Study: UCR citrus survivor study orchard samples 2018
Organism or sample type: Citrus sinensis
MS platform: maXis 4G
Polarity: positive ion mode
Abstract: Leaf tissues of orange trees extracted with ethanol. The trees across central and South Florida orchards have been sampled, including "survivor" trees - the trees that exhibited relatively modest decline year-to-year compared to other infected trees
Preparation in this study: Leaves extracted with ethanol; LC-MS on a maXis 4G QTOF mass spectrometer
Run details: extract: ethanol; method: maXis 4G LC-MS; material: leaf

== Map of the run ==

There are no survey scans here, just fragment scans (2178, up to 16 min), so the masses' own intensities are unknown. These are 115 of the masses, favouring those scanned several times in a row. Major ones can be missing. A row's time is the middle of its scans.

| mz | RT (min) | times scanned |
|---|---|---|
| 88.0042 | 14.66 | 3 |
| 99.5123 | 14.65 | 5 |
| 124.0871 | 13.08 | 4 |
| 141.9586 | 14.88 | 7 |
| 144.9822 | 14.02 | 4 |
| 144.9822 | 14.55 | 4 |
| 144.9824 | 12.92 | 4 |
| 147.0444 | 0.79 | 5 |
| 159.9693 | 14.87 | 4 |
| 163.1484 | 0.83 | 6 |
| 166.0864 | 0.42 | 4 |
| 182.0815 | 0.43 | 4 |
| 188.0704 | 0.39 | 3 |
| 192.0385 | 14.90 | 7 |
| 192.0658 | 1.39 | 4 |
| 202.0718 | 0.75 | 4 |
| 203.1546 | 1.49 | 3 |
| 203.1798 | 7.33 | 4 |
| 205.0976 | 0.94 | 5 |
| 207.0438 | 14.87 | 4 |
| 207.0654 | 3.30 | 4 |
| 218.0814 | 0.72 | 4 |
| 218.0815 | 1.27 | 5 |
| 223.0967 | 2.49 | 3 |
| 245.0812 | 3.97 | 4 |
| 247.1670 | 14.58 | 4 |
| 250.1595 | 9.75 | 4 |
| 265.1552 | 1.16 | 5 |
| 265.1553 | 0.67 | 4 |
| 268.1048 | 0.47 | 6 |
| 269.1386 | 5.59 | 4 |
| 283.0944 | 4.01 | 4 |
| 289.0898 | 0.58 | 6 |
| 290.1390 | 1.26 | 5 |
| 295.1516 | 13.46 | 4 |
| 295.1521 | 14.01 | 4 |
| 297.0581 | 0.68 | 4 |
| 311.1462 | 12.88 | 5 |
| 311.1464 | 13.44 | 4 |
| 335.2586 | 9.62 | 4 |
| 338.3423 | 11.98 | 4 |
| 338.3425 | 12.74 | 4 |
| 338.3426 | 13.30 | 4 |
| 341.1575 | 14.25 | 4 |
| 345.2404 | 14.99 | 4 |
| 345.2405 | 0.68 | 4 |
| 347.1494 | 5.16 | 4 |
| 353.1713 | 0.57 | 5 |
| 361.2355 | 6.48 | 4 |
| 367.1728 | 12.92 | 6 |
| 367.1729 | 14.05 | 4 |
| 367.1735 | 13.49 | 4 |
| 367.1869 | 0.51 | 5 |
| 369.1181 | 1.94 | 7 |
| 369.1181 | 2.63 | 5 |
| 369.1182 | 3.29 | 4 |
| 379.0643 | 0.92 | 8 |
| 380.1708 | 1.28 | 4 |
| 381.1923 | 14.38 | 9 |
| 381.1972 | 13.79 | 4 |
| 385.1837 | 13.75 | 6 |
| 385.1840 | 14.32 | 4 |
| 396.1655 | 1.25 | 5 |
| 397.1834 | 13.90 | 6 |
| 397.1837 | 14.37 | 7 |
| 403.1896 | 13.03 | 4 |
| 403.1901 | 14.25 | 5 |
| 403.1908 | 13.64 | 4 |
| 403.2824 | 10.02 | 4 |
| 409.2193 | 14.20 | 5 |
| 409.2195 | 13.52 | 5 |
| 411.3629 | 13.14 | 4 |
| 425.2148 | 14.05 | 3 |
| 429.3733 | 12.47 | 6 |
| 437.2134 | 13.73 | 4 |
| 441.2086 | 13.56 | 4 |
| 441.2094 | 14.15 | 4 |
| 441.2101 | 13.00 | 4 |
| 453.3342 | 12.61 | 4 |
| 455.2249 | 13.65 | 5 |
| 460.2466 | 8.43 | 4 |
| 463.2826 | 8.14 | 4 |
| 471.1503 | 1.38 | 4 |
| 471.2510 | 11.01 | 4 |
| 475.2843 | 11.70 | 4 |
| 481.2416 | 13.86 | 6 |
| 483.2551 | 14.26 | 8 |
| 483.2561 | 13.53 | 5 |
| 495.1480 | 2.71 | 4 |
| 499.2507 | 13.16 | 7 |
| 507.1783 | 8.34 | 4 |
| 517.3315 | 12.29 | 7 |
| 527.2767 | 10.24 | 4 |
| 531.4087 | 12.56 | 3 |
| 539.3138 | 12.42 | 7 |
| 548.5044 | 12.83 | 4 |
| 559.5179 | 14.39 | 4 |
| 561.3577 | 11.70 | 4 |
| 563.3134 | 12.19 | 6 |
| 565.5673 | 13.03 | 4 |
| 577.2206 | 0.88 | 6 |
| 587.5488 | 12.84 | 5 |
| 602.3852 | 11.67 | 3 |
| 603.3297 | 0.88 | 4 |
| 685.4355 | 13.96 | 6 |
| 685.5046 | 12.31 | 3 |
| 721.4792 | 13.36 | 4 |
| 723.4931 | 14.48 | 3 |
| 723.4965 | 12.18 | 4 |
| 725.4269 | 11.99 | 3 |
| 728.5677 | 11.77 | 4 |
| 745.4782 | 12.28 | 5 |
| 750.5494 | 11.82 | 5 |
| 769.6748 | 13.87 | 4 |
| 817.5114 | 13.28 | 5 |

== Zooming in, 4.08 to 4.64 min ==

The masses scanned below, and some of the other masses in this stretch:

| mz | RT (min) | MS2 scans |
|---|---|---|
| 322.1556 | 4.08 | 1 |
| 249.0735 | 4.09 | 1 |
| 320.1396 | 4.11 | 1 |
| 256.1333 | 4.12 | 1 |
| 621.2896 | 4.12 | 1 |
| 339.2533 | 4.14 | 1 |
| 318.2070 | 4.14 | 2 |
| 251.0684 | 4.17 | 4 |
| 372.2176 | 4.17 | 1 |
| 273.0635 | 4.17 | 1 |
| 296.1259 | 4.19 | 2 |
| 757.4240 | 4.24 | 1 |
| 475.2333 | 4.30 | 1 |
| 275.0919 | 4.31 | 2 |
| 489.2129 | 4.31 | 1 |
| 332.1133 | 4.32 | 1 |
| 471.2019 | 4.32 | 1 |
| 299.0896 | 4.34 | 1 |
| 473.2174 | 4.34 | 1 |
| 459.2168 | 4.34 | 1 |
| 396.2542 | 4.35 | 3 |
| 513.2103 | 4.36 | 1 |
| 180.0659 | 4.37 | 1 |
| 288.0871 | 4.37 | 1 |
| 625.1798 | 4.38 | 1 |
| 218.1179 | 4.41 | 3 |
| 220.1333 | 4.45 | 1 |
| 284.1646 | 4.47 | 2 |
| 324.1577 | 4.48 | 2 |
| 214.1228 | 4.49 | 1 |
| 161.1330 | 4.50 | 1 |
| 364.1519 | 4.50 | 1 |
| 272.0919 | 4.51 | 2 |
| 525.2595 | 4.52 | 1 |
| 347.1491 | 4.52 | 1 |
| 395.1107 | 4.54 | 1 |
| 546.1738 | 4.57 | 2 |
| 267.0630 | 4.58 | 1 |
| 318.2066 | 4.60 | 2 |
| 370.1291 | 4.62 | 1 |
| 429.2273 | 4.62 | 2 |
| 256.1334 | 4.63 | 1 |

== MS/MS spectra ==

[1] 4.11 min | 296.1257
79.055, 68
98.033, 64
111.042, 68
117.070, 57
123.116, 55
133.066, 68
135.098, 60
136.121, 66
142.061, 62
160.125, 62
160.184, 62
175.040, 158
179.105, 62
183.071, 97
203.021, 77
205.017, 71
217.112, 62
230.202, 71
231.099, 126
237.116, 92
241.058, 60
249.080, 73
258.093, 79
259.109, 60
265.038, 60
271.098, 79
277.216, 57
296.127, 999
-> Composition C16H19NNaO3+; not identified further. Another ion of the same compound would help confirm this.

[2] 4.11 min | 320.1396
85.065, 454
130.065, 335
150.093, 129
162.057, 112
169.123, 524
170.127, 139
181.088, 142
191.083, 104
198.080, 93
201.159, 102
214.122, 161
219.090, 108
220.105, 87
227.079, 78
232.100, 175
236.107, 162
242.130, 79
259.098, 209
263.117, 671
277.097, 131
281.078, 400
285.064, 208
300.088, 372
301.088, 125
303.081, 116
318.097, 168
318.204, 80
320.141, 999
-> Low-mass fragments fit 130.065 C9H8N+, 85.065 C5H9O+. Possible markers: 130.065 (indole methylene). Formula: undetermined. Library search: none.

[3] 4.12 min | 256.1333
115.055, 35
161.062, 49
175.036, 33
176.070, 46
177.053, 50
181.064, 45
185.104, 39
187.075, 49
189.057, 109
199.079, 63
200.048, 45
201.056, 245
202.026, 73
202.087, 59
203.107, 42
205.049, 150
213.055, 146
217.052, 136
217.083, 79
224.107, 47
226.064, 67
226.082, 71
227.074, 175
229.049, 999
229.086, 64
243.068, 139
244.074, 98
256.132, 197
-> Reads as calcium adduct ion (CaC10H22N3O2+). (p = 0.67)

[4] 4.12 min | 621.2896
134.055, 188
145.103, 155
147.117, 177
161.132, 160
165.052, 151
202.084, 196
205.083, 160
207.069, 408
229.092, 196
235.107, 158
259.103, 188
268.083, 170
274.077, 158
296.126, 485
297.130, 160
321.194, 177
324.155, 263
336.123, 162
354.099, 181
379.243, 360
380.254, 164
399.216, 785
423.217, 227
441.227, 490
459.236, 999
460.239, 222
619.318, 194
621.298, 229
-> Precursor loses C6H10O5 to 459.236. Best ion formula, uncertain: C32H45O12+. A better scan would help confirm this.

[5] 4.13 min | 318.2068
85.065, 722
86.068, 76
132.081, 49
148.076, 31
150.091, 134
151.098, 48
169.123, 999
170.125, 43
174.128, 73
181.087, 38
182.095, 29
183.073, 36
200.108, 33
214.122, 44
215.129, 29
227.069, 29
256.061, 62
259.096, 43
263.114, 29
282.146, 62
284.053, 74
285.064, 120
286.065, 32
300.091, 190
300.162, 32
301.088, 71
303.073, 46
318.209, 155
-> Composition C19H28NO3+; not identified further. (p = 0.99)

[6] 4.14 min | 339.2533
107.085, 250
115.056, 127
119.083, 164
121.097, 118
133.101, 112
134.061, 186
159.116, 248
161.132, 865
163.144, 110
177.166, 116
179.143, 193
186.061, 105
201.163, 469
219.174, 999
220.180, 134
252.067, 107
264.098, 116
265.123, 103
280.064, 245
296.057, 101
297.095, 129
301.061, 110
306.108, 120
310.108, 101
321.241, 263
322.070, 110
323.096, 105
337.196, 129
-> Likely formula C20H34O4 ([M+H]+, ion C20H35O4+).

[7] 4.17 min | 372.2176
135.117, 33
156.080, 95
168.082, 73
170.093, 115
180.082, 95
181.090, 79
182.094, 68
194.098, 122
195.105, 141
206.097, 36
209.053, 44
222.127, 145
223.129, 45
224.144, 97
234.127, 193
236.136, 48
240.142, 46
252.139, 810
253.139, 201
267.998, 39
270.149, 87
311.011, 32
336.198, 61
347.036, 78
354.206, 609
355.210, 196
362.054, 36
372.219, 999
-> Composition C22H30NO4+; not identified further. (p = 0.94)

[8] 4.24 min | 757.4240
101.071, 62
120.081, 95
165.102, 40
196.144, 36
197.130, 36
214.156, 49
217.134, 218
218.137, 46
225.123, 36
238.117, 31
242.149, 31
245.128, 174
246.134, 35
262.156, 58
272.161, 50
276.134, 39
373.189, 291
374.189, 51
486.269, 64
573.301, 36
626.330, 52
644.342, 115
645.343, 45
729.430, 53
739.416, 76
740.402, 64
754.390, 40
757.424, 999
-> Precursor loses CO to 729.430. Likely formula C37H56N8O9 ([M+H]+, ion C37H57N8O9+). A better scan would help confirm this. (p = 0.79)

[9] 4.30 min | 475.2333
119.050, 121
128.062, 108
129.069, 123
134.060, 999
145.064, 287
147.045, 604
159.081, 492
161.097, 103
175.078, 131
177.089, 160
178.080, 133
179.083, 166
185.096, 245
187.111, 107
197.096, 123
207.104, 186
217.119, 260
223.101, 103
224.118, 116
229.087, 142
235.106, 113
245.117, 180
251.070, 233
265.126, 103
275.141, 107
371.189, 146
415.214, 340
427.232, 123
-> Best ion formula, uncertain: C26H35O8+. A better scan would help confirm this.

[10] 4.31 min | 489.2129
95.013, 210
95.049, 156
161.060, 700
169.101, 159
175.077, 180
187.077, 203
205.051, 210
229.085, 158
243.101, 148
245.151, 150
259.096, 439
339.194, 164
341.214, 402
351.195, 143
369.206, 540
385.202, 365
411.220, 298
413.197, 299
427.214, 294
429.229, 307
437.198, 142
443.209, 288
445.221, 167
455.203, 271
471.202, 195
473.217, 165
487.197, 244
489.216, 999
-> Precursor loses H2O to 471.202. Low-mass fragments fit 169.101 C13H13+, 95.049 C6H7O+, 95.013 C5H3O2+. Formula: undetermined. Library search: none.

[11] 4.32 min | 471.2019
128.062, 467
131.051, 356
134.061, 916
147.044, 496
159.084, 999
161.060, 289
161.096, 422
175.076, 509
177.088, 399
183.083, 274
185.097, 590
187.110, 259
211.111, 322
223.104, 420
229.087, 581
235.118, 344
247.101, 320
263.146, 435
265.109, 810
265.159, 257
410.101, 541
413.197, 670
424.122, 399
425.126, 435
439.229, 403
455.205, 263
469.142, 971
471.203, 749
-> Best ion formula, uncertain: C26H31O8+.

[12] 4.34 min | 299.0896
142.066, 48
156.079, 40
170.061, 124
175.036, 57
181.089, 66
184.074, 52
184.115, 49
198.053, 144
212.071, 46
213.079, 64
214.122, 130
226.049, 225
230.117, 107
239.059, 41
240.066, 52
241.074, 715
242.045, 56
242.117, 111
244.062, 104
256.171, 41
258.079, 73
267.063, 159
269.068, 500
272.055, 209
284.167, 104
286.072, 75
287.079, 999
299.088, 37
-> Reads as calcium adduct ion (CaC9H20N2O5Na+). (p = 0.57)

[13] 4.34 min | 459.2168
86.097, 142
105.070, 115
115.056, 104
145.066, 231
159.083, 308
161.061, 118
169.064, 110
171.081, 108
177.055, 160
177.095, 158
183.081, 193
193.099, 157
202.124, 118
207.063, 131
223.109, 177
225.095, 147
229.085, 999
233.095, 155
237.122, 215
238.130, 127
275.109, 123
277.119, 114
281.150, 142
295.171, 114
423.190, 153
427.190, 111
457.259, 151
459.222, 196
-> Precursor loses CH4O to 427.190. Low-mass fragments fit 105.070 C8H9+. Formula: undetermined. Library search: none.

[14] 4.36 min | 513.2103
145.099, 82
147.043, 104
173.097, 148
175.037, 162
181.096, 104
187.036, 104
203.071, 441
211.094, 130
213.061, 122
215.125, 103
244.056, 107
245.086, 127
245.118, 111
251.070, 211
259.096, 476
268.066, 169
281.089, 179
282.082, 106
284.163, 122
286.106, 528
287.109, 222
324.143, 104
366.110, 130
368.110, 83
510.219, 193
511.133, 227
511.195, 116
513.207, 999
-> Best ion formula, uncertain: C26H34NaO9+.

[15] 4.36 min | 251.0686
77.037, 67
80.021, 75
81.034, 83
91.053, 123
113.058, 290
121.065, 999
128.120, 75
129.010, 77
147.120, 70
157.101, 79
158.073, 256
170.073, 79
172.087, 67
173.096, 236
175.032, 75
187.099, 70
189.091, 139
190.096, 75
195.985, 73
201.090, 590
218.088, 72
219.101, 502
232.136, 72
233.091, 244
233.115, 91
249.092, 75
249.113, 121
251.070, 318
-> Low-mass fragments fit 172.087 C10H10N3+, 121.065 C8H9O+, 81.034 C5H5O+. Formula: undetermined. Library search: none.

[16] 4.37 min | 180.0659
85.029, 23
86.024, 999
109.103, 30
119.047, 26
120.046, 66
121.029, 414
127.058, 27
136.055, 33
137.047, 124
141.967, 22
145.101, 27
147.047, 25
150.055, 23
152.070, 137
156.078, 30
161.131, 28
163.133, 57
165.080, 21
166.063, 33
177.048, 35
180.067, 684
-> Precursor loses CO to 152.070. Low-mass fragments fit 86.024 C3H4NO2+. Formula: undetermined. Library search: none.

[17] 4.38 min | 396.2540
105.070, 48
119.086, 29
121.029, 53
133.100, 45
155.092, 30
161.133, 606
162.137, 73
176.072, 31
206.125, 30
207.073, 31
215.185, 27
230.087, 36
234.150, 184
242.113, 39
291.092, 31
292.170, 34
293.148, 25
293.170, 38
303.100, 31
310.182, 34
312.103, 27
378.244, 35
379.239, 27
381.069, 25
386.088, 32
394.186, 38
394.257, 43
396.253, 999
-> Composition C25H34NO3+; not identified further. (p = 0.96)

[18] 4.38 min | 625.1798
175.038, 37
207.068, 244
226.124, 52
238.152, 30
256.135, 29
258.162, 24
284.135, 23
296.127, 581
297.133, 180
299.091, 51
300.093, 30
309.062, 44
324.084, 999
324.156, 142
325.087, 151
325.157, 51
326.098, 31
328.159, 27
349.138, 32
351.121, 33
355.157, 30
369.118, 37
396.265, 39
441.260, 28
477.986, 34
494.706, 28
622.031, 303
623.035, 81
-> Likely formula C16H15NO5 ([2M+Na]+, ion C32H30N2NaO10+). Another ion of the same compound would help confirm this. (p = 0.83)

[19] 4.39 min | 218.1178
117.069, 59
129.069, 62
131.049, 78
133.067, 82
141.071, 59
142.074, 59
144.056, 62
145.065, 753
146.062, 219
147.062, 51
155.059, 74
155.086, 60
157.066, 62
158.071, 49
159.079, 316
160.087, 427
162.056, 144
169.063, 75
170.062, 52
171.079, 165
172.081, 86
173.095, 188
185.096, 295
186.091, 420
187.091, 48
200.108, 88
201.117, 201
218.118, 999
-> Precursor loses H2O to 200.108, CH4O to 186.091, C4H8 to 162.056. Composition C13H16NO2+; not identified further. A better scan would help confirm this.

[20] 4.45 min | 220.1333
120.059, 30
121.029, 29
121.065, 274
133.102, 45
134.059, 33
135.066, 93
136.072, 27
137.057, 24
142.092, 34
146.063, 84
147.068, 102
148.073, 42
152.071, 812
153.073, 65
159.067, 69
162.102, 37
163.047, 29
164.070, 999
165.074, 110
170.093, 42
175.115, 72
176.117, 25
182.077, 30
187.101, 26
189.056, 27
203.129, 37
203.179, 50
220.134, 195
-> Precursor loses C4H8 to 164.070, C5H8 to 152.071. Likely formula C13H17NO2 ([M+H]+, ion C13H18NO2+). (p = 0.80)

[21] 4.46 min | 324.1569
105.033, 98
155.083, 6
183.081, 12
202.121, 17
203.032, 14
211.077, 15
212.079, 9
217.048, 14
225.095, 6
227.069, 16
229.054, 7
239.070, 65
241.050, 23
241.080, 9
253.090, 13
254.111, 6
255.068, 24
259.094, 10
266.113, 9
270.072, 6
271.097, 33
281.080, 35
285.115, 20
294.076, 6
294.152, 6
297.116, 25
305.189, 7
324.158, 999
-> Best ion formula, uncertain: C18H23NNaO3+. Another ion of the same compound would help confirm this.

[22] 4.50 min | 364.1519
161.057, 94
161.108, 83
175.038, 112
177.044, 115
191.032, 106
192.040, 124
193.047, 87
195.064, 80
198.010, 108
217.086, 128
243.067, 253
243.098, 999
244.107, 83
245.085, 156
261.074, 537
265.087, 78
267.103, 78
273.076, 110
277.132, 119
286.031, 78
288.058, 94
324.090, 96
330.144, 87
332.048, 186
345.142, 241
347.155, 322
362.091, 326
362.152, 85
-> Best ion formula, uncertain: C20H23NNaO4+.

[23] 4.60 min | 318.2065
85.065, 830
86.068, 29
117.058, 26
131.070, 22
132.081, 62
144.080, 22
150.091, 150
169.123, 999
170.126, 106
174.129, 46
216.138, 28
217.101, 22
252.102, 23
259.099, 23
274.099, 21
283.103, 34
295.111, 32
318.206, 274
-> Composition C19H28NO3+; not identified further. (p = 0.99)

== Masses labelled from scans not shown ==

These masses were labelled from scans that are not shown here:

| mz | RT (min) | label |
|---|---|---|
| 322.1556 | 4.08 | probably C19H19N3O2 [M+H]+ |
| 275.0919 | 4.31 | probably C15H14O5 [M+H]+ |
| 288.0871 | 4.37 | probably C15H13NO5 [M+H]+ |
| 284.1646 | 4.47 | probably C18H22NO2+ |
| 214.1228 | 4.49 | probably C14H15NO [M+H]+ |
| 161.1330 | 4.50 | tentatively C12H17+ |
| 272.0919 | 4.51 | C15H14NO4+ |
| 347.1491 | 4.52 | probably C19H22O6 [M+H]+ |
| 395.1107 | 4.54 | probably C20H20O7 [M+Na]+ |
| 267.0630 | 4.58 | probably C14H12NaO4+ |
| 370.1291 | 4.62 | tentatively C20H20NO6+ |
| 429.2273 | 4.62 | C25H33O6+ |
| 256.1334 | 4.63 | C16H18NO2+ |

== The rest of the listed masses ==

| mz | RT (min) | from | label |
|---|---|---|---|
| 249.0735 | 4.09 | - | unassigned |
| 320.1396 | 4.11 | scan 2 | unassigned |
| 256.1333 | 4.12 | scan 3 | probably a calcium adduct ion |
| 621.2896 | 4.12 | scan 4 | tentatively C32H45O12+ |
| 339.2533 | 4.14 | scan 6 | probably C20H34O4 [M+H]+ |
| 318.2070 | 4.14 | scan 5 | C19H28NO3+ |
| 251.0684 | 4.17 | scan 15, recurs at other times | unassigned (perhaps background, or a peak's tail) |
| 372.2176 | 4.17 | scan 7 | C22H30NO4+ |
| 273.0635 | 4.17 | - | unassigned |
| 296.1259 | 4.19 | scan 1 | probably C16H19NNaO3+ |
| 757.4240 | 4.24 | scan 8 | probably C37H56N8O9 [M+H]+ |
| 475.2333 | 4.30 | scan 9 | tentatively C26H35O8+ |
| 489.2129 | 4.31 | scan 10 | unassigned |
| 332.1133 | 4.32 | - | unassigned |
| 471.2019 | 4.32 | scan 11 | tentatively C26H31O8+ |
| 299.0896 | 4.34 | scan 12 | probably a calcium adduct ion |
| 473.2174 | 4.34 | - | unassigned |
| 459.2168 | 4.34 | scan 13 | unassigned |
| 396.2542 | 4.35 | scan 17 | C25H34NO3+ |
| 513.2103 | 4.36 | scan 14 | tentatively C26H34NaO9+ |
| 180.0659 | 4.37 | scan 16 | unassigned |
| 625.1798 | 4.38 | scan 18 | probably C16H15NO5 [2M+Na]+ |
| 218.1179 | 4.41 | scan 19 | probably C13H16NO2+ |
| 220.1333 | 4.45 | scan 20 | probably C13H17NO2 [M+H]+ |
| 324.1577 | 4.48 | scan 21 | tentatively C18H23NNaO3+ |
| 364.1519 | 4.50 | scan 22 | tentatively C20H23NNaO4+ |
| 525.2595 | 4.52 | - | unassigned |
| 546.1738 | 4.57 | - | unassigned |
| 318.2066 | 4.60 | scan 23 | C19H28NO3+ |